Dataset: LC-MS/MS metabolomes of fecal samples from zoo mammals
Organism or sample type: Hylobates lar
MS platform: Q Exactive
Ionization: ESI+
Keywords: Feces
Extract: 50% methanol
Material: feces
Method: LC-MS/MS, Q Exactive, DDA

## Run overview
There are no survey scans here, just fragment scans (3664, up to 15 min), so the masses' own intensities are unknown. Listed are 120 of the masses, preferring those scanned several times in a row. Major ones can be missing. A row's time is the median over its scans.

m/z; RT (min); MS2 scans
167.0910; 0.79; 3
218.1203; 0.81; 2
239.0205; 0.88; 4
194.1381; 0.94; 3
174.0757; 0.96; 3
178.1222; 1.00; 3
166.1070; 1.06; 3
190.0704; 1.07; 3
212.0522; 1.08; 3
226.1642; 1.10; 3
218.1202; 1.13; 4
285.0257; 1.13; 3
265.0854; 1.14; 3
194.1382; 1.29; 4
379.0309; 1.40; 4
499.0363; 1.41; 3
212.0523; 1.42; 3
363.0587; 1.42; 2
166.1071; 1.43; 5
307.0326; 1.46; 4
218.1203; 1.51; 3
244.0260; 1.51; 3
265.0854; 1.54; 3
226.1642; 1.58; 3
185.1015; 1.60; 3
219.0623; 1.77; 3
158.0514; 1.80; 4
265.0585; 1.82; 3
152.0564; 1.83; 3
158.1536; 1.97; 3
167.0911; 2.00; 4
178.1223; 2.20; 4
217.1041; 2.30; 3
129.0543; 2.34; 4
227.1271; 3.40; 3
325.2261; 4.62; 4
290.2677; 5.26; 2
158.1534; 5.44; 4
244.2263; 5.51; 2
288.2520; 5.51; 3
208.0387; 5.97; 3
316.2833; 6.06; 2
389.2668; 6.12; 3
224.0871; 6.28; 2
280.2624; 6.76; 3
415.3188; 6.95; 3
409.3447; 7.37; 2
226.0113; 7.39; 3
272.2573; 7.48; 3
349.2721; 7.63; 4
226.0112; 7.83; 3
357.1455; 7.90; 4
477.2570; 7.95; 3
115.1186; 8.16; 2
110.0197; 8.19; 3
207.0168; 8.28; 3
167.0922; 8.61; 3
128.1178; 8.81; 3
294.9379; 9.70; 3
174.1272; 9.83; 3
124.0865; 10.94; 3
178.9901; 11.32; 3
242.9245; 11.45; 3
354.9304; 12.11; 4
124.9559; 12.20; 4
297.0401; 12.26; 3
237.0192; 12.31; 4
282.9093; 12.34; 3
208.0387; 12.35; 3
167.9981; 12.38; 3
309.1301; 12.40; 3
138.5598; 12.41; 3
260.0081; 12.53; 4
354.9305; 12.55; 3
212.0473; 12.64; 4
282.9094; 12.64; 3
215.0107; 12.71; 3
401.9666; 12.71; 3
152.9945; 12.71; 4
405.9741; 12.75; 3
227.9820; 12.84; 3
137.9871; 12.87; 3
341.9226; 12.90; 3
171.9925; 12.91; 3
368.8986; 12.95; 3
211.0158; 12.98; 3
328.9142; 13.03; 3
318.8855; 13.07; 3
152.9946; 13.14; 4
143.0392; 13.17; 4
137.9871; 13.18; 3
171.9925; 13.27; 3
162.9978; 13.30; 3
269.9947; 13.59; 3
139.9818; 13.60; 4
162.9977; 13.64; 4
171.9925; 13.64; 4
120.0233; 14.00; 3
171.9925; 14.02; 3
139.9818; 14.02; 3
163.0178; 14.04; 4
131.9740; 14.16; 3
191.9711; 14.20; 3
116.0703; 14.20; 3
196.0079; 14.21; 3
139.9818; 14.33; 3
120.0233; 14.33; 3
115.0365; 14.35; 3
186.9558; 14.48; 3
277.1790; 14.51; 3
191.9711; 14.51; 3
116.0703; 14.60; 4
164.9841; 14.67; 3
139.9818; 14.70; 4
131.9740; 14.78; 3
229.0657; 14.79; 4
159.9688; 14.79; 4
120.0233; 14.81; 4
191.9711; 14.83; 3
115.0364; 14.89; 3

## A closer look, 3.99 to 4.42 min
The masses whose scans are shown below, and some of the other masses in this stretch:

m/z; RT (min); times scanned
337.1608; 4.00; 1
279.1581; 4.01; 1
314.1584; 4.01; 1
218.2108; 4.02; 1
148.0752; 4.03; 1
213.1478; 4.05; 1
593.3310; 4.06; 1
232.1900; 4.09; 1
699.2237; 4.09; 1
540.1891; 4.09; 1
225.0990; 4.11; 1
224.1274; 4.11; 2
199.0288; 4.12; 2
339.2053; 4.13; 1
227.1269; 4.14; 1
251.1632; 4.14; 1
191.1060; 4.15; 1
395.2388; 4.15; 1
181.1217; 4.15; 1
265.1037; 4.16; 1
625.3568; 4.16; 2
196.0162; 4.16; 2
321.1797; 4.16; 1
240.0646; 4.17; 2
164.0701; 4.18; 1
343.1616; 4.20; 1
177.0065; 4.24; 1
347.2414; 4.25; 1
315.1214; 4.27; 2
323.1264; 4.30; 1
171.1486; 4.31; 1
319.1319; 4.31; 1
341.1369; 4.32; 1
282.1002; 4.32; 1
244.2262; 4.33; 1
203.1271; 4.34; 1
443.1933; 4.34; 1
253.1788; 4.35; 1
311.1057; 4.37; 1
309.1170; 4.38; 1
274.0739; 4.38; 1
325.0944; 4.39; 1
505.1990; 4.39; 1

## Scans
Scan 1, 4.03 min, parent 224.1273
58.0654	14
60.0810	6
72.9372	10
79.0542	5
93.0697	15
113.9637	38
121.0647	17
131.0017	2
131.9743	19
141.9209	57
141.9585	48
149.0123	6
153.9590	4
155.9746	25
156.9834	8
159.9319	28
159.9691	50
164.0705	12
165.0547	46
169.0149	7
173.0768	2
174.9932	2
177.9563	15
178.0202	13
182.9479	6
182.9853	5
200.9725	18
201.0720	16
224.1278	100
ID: Composition C12H18NO3+; not identified further. A better scan would help confirm this. Much of the strong signal is not assigned to this ion.

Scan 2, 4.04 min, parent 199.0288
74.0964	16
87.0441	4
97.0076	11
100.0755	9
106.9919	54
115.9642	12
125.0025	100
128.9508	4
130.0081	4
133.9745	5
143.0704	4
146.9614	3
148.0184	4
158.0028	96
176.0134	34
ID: Unknown.

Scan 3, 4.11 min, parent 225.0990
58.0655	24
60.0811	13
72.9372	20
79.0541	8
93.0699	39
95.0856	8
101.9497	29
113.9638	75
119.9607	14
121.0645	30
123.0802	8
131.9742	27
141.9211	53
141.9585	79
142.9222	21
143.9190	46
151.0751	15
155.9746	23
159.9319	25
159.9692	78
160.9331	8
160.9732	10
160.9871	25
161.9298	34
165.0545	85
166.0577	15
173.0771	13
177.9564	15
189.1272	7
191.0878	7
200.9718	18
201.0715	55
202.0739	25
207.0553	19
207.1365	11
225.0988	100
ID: Composition C12H14N2NaO+; not identified further. This ion alone may not settle the call. Much of the strong signal is not assigned to this ion.

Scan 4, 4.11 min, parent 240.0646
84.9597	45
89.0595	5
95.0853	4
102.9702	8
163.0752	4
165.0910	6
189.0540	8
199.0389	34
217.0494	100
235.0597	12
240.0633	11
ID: Reads as calcium adduct ion (CaC8H14N3O3+).

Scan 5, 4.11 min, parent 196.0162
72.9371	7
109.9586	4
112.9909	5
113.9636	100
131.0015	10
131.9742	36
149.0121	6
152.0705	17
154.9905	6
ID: Reads as iron adduct ion (FeC6H10N3O+).

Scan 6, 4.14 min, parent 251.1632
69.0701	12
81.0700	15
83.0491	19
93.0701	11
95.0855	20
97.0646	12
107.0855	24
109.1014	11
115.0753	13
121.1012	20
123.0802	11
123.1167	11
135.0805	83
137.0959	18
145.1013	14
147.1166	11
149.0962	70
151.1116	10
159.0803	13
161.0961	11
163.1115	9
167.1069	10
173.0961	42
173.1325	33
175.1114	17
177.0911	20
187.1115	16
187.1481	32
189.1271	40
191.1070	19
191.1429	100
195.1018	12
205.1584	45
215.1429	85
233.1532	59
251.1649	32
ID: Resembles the [M+H-H2O]+ spectrum of 5-hydroxyculmorin (CC1(C)C(O)CCC2(C)C3C(O)CC2(C)C(O)C31, m/z 237.1849); the precursor differs by +O -H2. That gives C15H23O3+. Most simply CH2 oxidized to a carbonyl, position undetermined. Treat the relationship as a lead only.
Peak formulas, by exact mass: 251.1649 = precursor; 233.1532 = C15H21O2+ loss of H2O; 215.1429 = C15H19O+ loss of 2 H2O; 205.1584 = C14H21O+ loss of CH2O2; 191.1429 = C13H19O+ loss of C2H4O2; 191.1070 = C12H15O2+ loss of C3H8O; 189.1271 = C13H17O+ loss of C2H6O2; 187.1115 = C13H15O+; 177.0911 = C11H13O2+ loss of C4H10O; 175.1114 = C12H15O+ loss of C3H8O2; 173.1325 = C13H17+ loss of C2H6O3; 173.0961 = C12H13O+; 163.1115 = C11H15O+ loss of C4H8O2; 161.0961 = C11H13O+ loss of C4H10O2; 151.1116 = C10H15O+; 149.0962 = C10H13O+; 147.1166 = C11H15+; 145.1013 = C11H13+; 137.0959 = C9H13O+; 135.0805 = C9H11O+; 123.1167 = C9H15+; 123.0802 = C8H11O+; 121.1012 = C9H13+; 109.1014 = C8H13+; 107.0855 = C8H11+; 97.0646 = C6H9O+; 95.0855 = C7H11+; 93.0701 = C7H9+; 83.0491 = C5H7O+; 81.0700 = C6H9+; 69.0701 = C5H9+

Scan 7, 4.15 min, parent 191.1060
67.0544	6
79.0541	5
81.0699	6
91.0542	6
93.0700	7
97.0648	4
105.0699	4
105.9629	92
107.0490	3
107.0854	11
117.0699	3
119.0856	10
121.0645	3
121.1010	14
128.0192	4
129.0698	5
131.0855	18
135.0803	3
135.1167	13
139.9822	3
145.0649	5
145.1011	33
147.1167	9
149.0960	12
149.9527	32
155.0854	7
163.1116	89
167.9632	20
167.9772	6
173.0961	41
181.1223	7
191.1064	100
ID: Composition C12H15O2+; not identified further.
Peak formulas, by exact mass: 191.1064 = precursor; 173.0961 = C12H13O+ loss of H2O; 163.1116 = C11H15O+ loss of CO; 155.0854 = C12H11+ loss of 2 H2O; 149.0960 = C10H13O+ loss of C2H2O; 147.1167 = C11H15+ loss of CO2; 145.1011 = C11H13+ loss of CH2O2; 145.0649 = C10H9O+ loss of C2H6O; 135.1167 = C10H15+ loss of C2O2; 131.0855 = C10H11+ loss of C2H4O2; 129.0698 = C10H9+ loss of C2H6O2; 121.1010 = C9H13+ loss of C3H2O2; 119.0856 = C9H11+ loss of C3H4O2; 107.0854 = C8H11+ loss of C4H4O2; 105.0699 = C8H9+ loss of C4H6O2; 97.0648 = C6H9O+ loss of C6H6O; 93.0700 = C7H9+ loss of C5H6O2; 91.0542 = C7H7+; 81.0699 = C6H9+; 79.0541 = C6H7+; 67.0544 = C5H7+

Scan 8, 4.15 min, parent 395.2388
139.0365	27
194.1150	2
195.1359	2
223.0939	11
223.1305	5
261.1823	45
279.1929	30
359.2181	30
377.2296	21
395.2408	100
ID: Likely formula C20H36O6 ([M+Na]+, ion C20H36NaO6+).
Peak formulas, by exact mass: 395.2408 = precursor; 377.2296 = C20H34NaO5+ loss of H2O; 279.1929 = C15H28NaO3+; 261.1823 = C15H26NaO2+; 223.1305 = C11H20NaO3+; 223.0939 = C10H16NaO4+; 139.0365 = C5H8NaO3+

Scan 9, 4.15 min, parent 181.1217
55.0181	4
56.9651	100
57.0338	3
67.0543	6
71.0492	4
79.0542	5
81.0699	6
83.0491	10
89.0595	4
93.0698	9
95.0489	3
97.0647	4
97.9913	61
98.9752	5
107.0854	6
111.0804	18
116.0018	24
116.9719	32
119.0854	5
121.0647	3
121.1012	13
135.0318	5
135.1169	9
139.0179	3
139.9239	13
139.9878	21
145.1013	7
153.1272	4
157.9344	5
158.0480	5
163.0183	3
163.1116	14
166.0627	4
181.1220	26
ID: Composition C11H17O2+; not identified further. Much of the strong signal is not assigned to this ion.

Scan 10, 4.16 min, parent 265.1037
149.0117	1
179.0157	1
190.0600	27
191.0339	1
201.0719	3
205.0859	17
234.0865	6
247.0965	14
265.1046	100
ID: Likely formula C12H18O5 ([M+Na]+, ion C12H18NaO5+).
Peak formulas, by exact mass: 265.1046 = precursor; 234.0865 = C11H15NaO4+•; 205.0859 = C12H13O3+; 190.0600 = C9H11NaO3+•

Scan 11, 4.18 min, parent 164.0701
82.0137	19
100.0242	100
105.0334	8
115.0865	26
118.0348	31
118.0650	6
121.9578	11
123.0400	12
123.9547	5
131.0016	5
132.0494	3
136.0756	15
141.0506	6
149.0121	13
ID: Composition C9H10NO2+; not identified further. A better scan would help confirm this. Much of the strong signal is not assigned to this ion.

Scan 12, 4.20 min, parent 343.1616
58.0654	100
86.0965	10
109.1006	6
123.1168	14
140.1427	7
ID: Small ions: 123.1168 C9H15+, 109.1006 C8H13+, 86.0965 C5H12N+, 58.0654 C3H8N+. Formula candidates: C20H24FN2S+, score 0.11.

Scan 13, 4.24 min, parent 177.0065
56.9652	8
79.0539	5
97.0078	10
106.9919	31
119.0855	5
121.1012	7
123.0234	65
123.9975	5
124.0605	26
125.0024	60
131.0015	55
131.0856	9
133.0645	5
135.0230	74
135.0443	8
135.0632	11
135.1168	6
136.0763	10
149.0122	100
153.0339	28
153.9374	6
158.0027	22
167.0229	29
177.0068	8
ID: Reads as calcium adduct ion (CaC5H8NO2Na+).

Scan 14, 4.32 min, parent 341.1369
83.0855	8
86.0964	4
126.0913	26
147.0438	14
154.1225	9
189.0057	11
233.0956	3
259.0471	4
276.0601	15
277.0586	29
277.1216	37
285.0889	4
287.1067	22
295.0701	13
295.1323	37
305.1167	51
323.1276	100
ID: Likely formula C20H20O5 ([M+H]+, ion C20H21O5+).
Candidates for C20H20O5 [M+H]+, with the chance of each: COc1cccc2c1C(c1ccc3c(c1)C(=O)CC(C)(O)C3)OC2O, p=0.24; other, p=0.76
Peak formulas, by exact mass: 323.1276 = C20H19O4+ loss of H2O; 305.1167 = C20H17O3+ loss of 2 H2O; 295.1323 = C19H19O3+ loss of CH2O2; 287.1067 = C20H15O2+ loss of 3 H2O; 277.1216 = C19H17O2+ loss of CH2O2 + H2O; 147.0438 = C9H7O2+; 83.0855 = C6H11+

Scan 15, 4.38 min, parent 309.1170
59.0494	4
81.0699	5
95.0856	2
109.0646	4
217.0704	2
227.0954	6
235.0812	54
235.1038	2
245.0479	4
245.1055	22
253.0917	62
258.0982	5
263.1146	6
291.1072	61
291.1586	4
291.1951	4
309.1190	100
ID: Likely formula C12H20O9 ([M+H]+, ion C12H21O9+).
Peak formulas, by exact mass: 309.1190 = precursor; 291.1072 = C12H19O8+ loss of H2O; 253.0917 = C9H17O8+ loss of C3H4O; 235.0812 = C9H15O7+ loss of C3H6O2; 109.0646 = C7H9O+; 81.0699 = C6H9+; 59.0494 = C3H7O+

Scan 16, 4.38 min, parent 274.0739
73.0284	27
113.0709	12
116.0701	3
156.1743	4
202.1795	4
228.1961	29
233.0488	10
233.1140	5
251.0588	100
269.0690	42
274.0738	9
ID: Small ions: 73.0284 C3H5O2+.

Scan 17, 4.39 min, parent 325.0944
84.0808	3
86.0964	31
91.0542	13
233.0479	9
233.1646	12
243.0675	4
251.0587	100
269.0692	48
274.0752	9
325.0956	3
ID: Small ions: 91.0542 C7H7+, 86.0964 C5H12N+. Often a marker: 86.0964 (leucine or isoleucine immonium); isomers are possible.

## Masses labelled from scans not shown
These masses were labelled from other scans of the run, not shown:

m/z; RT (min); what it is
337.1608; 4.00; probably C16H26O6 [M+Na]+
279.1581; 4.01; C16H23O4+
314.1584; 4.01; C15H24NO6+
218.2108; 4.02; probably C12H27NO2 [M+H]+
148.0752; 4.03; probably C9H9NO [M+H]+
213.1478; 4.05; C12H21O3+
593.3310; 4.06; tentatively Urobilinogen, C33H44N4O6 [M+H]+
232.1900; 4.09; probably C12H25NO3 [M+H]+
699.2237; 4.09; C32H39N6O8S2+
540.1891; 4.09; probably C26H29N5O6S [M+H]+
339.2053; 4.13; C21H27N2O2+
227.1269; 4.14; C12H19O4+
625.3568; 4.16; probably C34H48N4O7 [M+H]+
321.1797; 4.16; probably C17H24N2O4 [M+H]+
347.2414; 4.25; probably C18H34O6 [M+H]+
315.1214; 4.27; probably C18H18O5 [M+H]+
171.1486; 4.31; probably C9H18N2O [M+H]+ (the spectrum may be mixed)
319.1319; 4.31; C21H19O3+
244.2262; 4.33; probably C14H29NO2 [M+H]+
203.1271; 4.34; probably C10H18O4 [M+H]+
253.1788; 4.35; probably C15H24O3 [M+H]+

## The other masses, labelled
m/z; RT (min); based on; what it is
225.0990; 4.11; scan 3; probably C12H14N2NaO+ (the spectrum may be mixed)
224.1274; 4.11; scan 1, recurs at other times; probably C12H18NO3+ (the spectrum may be mixed) (perhaps background, or a peak's tail)
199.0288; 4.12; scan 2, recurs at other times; unknown (perhaps background, or a peak's tail)
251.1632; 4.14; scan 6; C15H23O3+
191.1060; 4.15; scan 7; C12H15O2+
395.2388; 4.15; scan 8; probably C20H36O6 [M+Na]+
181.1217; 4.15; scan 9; probably C11H17O2+ (the spectrum may be mixed)
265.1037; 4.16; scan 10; probably C12H18O5 [M+Na]+
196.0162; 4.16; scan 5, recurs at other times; probably an iron adduct ion (perhaps background, or a peak's tail)
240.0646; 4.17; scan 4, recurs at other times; probably a calcium adduct ion (perhaps background, or a peak's tail)
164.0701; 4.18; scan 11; probably C9H10NO2+ (the spectrum may be mixed)
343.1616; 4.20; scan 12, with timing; probably [M+Na]+ of the molecule that gives 321.1797 (C17H24N2O4)
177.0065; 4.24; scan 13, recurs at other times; probably a calcium adduct ion (perhaps background, or a peak's tail)
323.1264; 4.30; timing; probably [M+H-H2O]+ of the molecule that gives 341.1369 (C20H20O5)
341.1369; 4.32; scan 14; probably C20H20O5 [M+H]+
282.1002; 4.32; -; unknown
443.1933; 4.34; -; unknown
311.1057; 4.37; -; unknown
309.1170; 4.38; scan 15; probably C12H20O9 [M+H]+
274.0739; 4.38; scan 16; unknown
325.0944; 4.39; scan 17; unknown
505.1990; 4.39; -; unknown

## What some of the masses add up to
- At 4.16 min, 2 masses probably come from one molecule, C17H24N2O4: 321.1797 [M+H]+ and 343.1616 [M+Na]+.
- At 4.32 min, 2 masses probably come from one molecule, C20H20O5: 341.1369 [M+H]+ and 323.1264 [M+H-H2O]+.